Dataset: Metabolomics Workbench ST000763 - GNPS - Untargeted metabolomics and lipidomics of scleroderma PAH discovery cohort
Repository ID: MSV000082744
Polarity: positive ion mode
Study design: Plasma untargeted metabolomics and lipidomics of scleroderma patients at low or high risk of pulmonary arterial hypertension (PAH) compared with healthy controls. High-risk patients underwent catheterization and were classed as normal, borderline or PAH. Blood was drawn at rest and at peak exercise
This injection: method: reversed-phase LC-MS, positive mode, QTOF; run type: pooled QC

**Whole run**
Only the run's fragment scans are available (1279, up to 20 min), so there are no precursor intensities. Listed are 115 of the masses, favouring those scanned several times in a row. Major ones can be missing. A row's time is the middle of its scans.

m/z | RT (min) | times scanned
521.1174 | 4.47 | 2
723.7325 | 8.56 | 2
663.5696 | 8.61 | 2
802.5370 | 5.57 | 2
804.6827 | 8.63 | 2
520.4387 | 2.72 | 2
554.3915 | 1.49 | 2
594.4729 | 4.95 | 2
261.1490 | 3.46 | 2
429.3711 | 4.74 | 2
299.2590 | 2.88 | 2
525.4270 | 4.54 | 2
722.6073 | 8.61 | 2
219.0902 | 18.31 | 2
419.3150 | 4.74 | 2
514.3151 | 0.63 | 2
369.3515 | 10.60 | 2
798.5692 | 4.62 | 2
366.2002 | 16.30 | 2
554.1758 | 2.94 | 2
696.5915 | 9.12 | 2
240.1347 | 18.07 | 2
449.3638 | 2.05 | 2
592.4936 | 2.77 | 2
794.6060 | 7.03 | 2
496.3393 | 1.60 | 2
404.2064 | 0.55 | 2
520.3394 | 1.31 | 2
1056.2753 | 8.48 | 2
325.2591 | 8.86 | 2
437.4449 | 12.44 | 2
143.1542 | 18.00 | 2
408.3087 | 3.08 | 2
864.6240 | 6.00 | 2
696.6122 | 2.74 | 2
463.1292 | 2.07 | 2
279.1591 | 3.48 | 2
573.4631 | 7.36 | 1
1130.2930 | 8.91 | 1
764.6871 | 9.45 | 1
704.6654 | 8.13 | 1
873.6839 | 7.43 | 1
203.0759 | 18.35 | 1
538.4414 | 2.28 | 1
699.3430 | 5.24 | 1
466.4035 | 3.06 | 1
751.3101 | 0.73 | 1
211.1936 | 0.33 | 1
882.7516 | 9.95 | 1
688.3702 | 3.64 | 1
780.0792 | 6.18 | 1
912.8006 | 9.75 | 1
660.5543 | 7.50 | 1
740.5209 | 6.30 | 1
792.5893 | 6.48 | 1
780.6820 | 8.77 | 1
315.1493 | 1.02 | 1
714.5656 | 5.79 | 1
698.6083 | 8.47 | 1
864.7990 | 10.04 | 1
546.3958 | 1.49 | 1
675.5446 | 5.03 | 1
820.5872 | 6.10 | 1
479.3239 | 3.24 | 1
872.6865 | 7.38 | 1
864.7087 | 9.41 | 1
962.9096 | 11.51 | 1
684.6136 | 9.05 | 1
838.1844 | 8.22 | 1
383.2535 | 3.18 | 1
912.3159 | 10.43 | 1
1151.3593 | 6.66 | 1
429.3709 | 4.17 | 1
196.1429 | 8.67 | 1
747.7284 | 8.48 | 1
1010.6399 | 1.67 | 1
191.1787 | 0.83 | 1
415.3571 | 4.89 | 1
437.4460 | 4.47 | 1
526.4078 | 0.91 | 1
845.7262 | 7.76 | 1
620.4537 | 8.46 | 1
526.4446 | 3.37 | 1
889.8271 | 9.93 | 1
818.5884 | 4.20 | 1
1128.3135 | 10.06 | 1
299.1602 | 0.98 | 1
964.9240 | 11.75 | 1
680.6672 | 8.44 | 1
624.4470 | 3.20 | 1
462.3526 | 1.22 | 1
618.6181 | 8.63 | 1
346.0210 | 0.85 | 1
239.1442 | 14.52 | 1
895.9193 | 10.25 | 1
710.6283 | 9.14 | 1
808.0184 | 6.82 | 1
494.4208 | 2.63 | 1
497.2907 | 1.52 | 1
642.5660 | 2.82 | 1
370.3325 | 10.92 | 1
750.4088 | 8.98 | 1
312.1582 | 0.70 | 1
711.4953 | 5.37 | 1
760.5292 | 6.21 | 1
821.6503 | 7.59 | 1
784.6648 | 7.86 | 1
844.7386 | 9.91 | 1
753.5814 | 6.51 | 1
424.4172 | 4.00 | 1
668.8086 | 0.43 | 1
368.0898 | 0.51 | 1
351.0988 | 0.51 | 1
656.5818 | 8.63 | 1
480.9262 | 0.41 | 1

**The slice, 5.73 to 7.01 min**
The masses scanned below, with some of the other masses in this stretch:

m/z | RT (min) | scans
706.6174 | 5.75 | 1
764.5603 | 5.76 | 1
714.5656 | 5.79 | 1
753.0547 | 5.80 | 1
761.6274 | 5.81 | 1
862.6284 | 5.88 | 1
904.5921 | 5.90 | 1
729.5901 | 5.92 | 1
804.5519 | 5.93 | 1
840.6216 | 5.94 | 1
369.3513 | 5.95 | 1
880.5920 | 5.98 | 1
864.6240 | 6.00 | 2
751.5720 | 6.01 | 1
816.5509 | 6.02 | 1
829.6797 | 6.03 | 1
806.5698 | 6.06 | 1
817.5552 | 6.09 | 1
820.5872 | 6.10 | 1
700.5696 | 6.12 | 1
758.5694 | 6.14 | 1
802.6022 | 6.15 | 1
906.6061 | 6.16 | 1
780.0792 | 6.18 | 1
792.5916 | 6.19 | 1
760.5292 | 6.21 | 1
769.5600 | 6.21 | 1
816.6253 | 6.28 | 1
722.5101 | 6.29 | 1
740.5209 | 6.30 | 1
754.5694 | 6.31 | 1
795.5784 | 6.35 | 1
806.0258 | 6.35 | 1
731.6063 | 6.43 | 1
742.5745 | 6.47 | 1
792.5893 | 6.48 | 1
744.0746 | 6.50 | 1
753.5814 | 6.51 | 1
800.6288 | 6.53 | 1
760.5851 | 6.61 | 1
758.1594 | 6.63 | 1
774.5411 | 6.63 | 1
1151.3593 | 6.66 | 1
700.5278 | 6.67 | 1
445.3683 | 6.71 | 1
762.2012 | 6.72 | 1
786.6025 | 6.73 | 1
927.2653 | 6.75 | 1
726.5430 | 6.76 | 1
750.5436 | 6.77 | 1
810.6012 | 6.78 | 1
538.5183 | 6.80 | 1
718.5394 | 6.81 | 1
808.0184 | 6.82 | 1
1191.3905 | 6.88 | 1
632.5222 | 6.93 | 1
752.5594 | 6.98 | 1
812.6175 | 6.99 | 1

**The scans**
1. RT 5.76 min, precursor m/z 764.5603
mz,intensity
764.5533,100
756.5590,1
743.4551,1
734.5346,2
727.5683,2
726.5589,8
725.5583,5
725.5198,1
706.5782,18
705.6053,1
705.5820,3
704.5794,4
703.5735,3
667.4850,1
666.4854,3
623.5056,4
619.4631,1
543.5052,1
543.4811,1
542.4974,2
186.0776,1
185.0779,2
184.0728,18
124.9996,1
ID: [M+H]+ of PC O-36:6, C44H78NO7P (rule-based lipid annotation). Only the total of carbons and double bonds is known.
Fragment ions: m/z 124.9996 C2H6O4P+ | m/z 184.0728 C5H15NO4P+ | m/z 623.5056 C41H67O4+ | m/z 666.4854 C38H69NO6P+ | m/z 764.5533 C44H79NO7P+ precursor

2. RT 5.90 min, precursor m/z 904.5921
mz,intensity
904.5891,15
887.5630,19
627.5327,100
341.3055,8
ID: Likely formula C47H83O13P ([M+NH4]+, ion C47H87NO13P+). Class: Glycerophospholipids.
Fragment ions: m/z 341.3055 C21H41O3+ | m/z 627.5327 C41H71O4+ | m/z 887.5630 C47H84O13P+ | m/z 904.5891 C47H87NO13P+ precursor

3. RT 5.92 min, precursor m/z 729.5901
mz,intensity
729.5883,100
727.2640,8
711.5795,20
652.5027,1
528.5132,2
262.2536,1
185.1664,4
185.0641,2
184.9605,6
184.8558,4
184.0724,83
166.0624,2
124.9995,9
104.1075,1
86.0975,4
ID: Fragments are those of a sphingomyelin. Mass fits SM 36:2;O2, C41H81N2O6P, as [M+H]+. Sum composition; the individual chains are not resolved.
Fragment ions: m/z 86.0975 C5H12N+ | m/z 124.9995 C2H6O4P+ | m/z 711.5795 C41H80N2O5P+ | m/z 729.5883 C41H82N2O6P+ precursor

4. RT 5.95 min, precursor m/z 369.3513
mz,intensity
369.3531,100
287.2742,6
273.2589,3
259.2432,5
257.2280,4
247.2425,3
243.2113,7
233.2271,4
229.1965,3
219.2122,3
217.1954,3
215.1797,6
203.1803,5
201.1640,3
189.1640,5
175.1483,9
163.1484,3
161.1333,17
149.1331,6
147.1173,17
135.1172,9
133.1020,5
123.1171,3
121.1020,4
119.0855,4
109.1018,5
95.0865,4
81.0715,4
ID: Composition C27H45+; not identified further. Class: Steroids and steroid derivatives. May be an in-source fragment.
Fragment ions: m/z 95.0865 C7H11+ | m/z 109.1018 C8H13+ | m/z 119.0855 C9H11+ | m/z 121.1020 C9H13+ | m/z 123.1171 C9H15+ | m/z 133.1020 C10H13+ | m/z 135.1172 C10H15+ | m/z 147.1173 C11H15+ | m/z 149.1331 C11H17+ | m/z 161.1333 C12H17+ | m/z 163.1484 C12H19+ | m/z 175.1483 C13H19+ | m/z 189.1640 C14H21+ | m/z 201.1640 C15H21+ | m/z 203.1803 C15H23+ | m/z 215.1797 C16H23+ | m/z 217.1954 C16H25+ | m/z 233.2271 C17H29+ | m/z 243.2113 C18H27+ | m/z 247.2425 C18H31+ | m/z 259.2432 C19H31+ | m/z 273.2589 C20H33+ | m/z 287.2742 C21H35+ | m/z 369.3531 C27H45+ precursor

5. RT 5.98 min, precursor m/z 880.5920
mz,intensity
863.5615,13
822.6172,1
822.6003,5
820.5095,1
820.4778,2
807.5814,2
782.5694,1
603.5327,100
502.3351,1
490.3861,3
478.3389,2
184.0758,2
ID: Lipid: PI 36:2 (C45H83O13P, [M+NH4]+).
Fragment ions: m/z 603.5327 C39H71O4+ | m/z 863.5615 C45H84O13P+

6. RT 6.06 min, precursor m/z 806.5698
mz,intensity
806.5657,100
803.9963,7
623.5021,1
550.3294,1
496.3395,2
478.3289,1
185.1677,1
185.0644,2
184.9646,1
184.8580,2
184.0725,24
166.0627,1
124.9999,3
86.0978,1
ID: phosphatidylcholine; PC 38:6; C46H80NO8P; [M+H]+. Only the total of carbons and double bonds is known.
Fragment ions: m/z 124.9999 C2H6O4P+ | m/z 184.0725 C5H15NO4P+ | m/z 496.3395 C24H51NO7P+ | m/z 806.5657 C46H81NO8P+ precursor

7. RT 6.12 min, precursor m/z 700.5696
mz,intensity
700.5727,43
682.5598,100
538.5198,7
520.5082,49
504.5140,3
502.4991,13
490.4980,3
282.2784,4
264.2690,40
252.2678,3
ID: The fragments point to hexosylceramide: HexCer 18:1;O2/16:0, C40H77NO8, [M+H]+. Double-bond positions are not determined.
Fragment ions: m/z 264.2690 C18H34N+ | m/z 282.2784 C18H36NO+ | m/z 502.4991 C34H64NO+ | m/z 520.5082 C34H66NO2+ | m/z 538.5198 C34H68NO3+ | m/z 682.5598 C40H76NO7+ | m/z 700.5727 C40H78NO8+ precursor

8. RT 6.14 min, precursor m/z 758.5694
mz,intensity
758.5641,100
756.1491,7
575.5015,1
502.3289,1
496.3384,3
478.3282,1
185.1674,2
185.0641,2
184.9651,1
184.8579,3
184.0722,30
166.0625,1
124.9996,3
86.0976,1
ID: Fragments are those of a phosphatidylcholine. Mass fits PC 34:2, C42H80NO8P, as [M+H]+.
Fragment ions: m/z 124.9996 C2H6O4P+ | m/z 496.3384 C24H51NO7P+ | m/z 758.5641 C42H81NO8P+ precursor

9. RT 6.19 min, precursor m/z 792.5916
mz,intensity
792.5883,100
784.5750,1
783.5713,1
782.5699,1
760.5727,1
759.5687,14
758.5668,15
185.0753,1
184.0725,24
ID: Lipid: PC O-38:6 (C46H82NO7P, [M+H]+). Sum composition; the individual chains are not resolved.
Fragment ions: m/z 184.0725 C5H15NO4P+ | m/z 792.5883 C46H83NO7P+ precursor

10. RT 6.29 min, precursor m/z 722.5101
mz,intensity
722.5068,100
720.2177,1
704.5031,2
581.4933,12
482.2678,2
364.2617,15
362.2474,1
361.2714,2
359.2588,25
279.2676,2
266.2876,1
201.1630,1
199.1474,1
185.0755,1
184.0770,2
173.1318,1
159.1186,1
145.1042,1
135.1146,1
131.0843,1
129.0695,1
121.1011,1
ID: Precursor ion composition C41H73NO7P+; no structure assigned.
Fragment ions: m/z 201.1630 C15H21+ | m/z 279.2676 C19H35O+ | m/z 359.2588 C23H35O3+ | m/z 364.2617 C18H39NO4P+ | m/z 482.2678 C25H41NO6P+ | m/z 581.4933 C39H65O3+ | m/z 704.5031 C41H71NO6P+ | m/z 722.5068 C41H73NO7P+ precursor

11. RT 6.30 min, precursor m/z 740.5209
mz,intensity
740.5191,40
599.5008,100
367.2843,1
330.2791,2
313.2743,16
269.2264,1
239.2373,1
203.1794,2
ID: [M+H]+ of PE 36:4, C41H74NO8P (rule-based lipid annotation). Only the total of carbons and double bonds is known.
Fragment ions: m/z 313.2743 C19H37O3+ | m/z 599.5008 C39H67O4+ | m/z 740.5191 C41H75NO8P+ precursor

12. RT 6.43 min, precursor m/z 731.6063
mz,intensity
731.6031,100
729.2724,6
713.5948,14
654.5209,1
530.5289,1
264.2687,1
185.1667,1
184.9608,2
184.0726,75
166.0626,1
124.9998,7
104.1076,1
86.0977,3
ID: Lipid: SM 36:1;O2 (C41H83N2O6P, [M+H]+). Only the total of carbons and double bonds is known.
Fragment ions: m/z 124.9998 C2H6O4P+ | m/z 184.0726 C5H15NO4P+ | m/z 713.5948 C41H82N2O5P+ | m/z 731.6031 C41H84N2O6P+ precursor

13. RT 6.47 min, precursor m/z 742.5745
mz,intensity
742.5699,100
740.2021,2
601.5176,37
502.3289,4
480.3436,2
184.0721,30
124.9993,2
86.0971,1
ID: [M+H]+ of PC O-34:3, C42H80NO7P (rule-based lipid annotation).
Fragment ions: m/z 124.9993 C2H6O4P+ | m/z 480.3436 C24H51NO6P+ | m/z 502.3289 C26H49NO6P+ | m/z 601.5176 C39H69O4+ | m/z 742.5699 C42H81NO7P+ precursor

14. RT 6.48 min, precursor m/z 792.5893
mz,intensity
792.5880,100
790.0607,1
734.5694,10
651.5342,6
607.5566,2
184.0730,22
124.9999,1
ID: ether phosphatidylcholine; PC O-38:6; C46H82NO7P; [M+H]+. Sum composition; the individual chains are not resolved.
Fragment ions: m/z 184.0730 C5H15NO4P+ | m/z 792.5880 C46H83NO7P+ precursor

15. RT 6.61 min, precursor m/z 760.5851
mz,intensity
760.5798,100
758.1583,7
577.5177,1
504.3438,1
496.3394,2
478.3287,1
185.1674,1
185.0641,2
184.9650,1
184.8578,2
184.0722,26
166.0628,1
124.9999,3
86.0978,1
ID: Fragments are those of a phosphatidylcholine. Mass fits PC 34:1, C42H82NO8P, as [M+H]+.
Fragment ions: m/z 124.9999 C2H6O4P+ | m/z 496.3394 C24H51NO7P+ | m/z 760.5798 C42H83NO8P+ precursor

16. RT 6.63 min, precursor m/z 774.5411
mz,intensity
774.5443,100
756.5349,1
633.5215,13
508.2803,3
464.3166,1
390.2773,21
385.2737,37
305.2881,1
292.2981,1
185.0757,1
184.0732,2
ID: Composition C45H77NO7P+; not identified further. Class: Glycerophospholipids.
Fragment ions: m/z 184.0732 C5H15NO4P+ | m/z 385.2737 C25H37O3+ | m/z 390.2773 C20H41NO4P+ | m/z 508.2803 C27H43NO6P+ | m/z 774.5443 C45H77NO7P+ precursor

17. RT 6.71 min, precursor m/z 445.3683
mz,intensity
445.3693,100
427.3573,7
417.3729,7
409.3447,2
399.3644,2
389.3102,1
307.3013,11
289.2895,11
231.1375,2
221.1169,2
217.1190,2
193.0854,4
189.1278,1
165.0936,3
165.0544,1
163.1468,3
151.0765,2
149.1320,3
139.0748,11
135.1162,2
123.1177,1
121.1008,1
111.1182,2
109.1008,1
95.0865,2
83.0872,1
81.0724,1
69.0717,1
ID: Composition C29H49O3+; not identified further.
Fragment ions: m/z 95.0865 C7H11+ | m/z 109.1008 C8H13+ | m/z 121.1008 C9H13+ | m/z 123.1177 C9H15+ | m/z 135.1162 C10H15+ | m/z 139.0748 C8H11O2+ | m/z 149.1320 C11H17+ | m/z 151.0765 C9H11O2+ | m/z 165.0544 C9H9O3+ | m/z 189.1278 C13H17O+ | m/z 193.0854 C11H13O3+ | m/z 221.1169 C13H17O3+ | m/z 231.1375 C15H19O2+ | m/z 289.2895 C21H37+ | m/z 307.3013 C21H39O+ | m/z 399.3644 C28H47O+ | m/z 409.3447 C29H45O+ | m/z 417.3729 C28H49O2+ | m/z 427.3573 C29H47O2+ | m/z 445.3693 C29H49O3+ precursor

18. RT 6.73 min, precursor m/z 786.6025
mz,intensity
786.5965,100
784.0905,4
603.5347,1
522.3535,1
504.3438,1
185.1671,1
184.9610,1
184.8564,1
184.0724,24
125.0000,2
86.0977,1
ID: Fragments are those of a phosphatidylcholine. Mass fits PC 36:2, C44H84NO8P, as [M+H]+.
Fragment ions: m/z 125.0000 C2H6O4P+ | m/z 522.3535 C26H53NO7P+ | m/z 786.5965 C44H85NO8P+ precursor

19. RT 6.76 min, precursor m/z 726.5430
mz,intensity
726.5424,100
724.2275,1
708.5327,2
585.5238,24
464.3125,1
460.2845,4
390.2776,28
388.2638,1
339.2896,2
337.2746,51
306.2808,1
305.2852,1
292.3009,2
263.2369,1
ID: [M+H]+ of PE O-36:4, C41H76NO7P.
Fragment ions: m/z 337.2746 C21H37O3+ | m/z 460.2845 C23H43NO6P+ | m/z 585.5238 C39H69O3+ | m/z 708.5327 C41H75NO6P+ | m/z 726.5424 C41H77NO7P+ precursor

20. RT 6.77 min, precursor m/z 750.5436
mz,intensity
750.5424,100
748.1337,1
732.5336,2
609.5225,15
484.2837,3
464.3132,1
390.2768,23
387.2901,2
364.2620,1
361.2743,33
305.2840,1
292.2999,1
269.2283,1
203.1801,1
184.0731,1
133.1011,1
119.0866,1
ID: Likely formula C43H76NO7P ([M+H]+, ion C43H77NO7P+). Class: Glycerophospholipids.
Fragment ions: m/z 361.2743 C23H37O3+ | m/z 387.2901 C25H39O3+ | m/z 390.2768 C20H41NO4P+ | m/z 484.2837 C25H43NO6P+ | m/z 732.5336 C43H75NO6P+ | m/z 750.5424 C43H77NO7P+ precursor

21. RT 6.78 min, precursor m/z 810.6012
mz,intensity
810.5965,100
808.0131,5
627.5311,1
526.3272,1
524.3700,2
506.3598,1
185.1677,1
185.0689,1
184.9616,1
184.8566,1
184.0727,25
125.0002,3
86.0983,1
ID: Lipid: PC 38:4 (C46H84NO8P, [M+H]+). Sum composition; the individual chains are not resolved.
Fragment ions: m/z 125.0002 C2H6O4P+ | m/z 184.0727 C5H15NO4P+ | m/z 524.3700 C26H55NO7P+ | m/z 810.5965 C46H85NO8P+ precursor

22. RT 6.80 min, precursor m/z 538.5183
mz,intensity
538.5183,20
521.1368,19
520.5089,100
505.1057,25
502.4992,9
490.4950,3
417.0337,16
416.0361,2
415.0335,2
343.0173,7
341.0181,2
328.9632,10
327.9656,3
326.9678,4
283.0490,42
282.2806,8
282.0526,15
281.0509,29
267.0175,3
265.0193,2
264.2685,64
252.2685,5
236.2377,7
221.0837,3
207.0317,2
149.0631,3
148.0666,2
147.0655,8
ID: [M+H]+ of Cer 18:1;O2/16:0, C34H67NO3 (rule-based lipid annotation).
Fragment ions: m/z 236.2377 C16H30N+ | m/z 252.2685 C17H34N+ | m/z 264.2685 C18H34N+ | m/z 282.2806 C18H36NO+ | m/z 502.4992 C34H64NO+ | m/z 520.5089 C34H66NO2+ | m/z 538.5183 C34H68NO3+ precursor

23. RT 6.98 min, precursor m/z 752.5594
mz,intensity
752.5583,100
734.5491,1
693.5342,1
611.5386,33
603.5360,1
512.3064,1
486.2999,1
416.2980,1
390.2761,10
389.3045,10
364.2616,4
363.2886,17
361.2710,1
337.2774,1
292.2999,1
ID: Likely formula C43H78NO7P ([M+H]+, ion C43H79NO7P+). Class: Glycerophospholipids.
Fragment ions: m/z 363.2886 C23H39O3+ | m/z 364.2616 C18H39NO4P+ | m/z 389.3045 C25H41O3+ | m/z 390.2761 C20H41NO4P+ | m/z 611.5386 C41H71O3+ | m/z 752.5583 C43H79NO7P+ precursor

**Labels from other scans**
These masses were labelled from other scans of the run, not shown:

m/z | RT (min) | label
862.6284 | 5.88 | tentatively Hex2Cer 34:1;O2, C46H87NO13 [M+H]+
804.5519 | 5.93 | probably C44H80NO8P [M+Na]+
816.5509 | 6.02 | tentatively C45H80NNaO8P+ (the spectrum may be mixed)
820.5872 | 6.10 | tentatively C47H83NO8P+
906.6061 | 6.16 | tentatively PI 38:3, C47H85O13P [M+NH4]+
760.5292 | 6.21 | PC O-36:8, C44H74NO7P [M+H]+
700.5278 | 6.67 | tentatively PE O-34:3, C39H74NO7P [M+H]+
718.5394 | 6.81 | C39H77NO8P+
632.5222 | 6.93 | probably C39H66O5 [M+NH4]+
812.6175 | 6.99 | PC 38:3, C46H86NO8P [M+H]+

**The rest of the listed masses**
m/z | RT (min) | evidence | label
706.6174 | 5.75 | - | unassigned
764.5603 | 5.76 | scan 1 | PC O-36:6, C44H78NO7P [M+H]+
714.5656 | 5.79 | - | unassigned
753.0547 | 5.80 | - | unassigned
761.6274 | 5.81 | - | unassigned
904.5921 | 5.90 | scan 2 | probably C47H83O13P [M+NH4]+
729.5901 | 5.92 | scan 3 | SM 36:2;O2, C41H81N2O6P [M+H]+
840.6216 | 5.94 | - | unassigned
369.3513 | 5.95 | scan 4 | C27H45+
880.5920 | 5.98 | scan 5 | PI 36:2, C45H83O13P [M+NH4]+
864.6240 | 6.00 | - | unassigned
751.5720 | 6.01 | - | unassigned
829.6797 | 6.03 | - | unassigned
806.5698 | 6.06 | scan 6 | PC 38:6, C46H80NO8P [M+H]+
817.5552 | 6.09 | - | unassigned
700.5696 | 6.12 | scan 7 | HexCer 18:1;O2/16:0, C40H77NO8 [M+H]+
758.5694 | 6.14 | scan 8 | PC 34:2, C42H80NO8P [M+H]+
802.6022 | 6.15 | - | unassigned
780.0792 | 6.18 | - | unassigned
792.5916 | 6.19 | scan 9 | PC O-38:6, C46H82NO7P [M+H]+
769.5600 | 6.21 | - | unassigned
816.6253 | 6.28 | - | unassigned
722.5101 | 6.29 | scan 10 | C41H73NO7P+
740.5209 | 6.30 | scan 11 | PE 36:4, C41H74NO8P [M+H]+
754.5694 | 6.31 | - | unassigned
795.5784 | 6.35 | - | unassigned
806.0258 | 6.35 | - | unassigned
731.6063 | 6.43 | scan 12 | SM 36:1;O2, C41H83N2O6P [M+H]+
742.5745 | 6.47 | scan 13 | PC O-34:3, C42H80NO7P [M+H]+
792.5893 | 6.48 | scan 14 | PC O-38:6, C46H82NO7P [M+H]+
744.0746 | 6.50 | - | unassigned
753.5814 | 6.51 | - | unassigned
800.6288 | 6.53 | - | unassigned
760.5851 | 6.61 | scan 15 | PC 34:1, C42H82NO8P [M+H]+
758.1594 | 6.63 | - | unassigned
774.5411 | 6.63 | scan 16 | C45H77NO7P+
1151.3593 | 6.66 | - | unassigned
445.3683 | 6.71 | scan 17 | C29H49O3+
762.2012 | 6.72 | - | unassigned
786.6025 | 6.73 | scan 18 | PC 36:2, C44H84NO8P [M+H]+
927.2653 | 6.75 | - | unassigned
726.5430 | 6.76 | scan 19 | PE O-36:4, C41H76NO7P [M+H]+
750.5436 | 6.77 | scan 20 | probably C43H76NO7P [M+H]+
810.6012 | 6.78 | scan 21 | PC 38:4, C46H84NO8P [M+H]+
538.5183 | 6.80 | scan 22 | Cer 18:1;O2/16:0, C34H67NO3 [M+H]+
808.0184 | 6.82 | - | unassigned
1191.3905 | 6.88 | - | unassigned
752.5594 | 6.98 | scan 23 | probably C43H78NO7P [M+H]+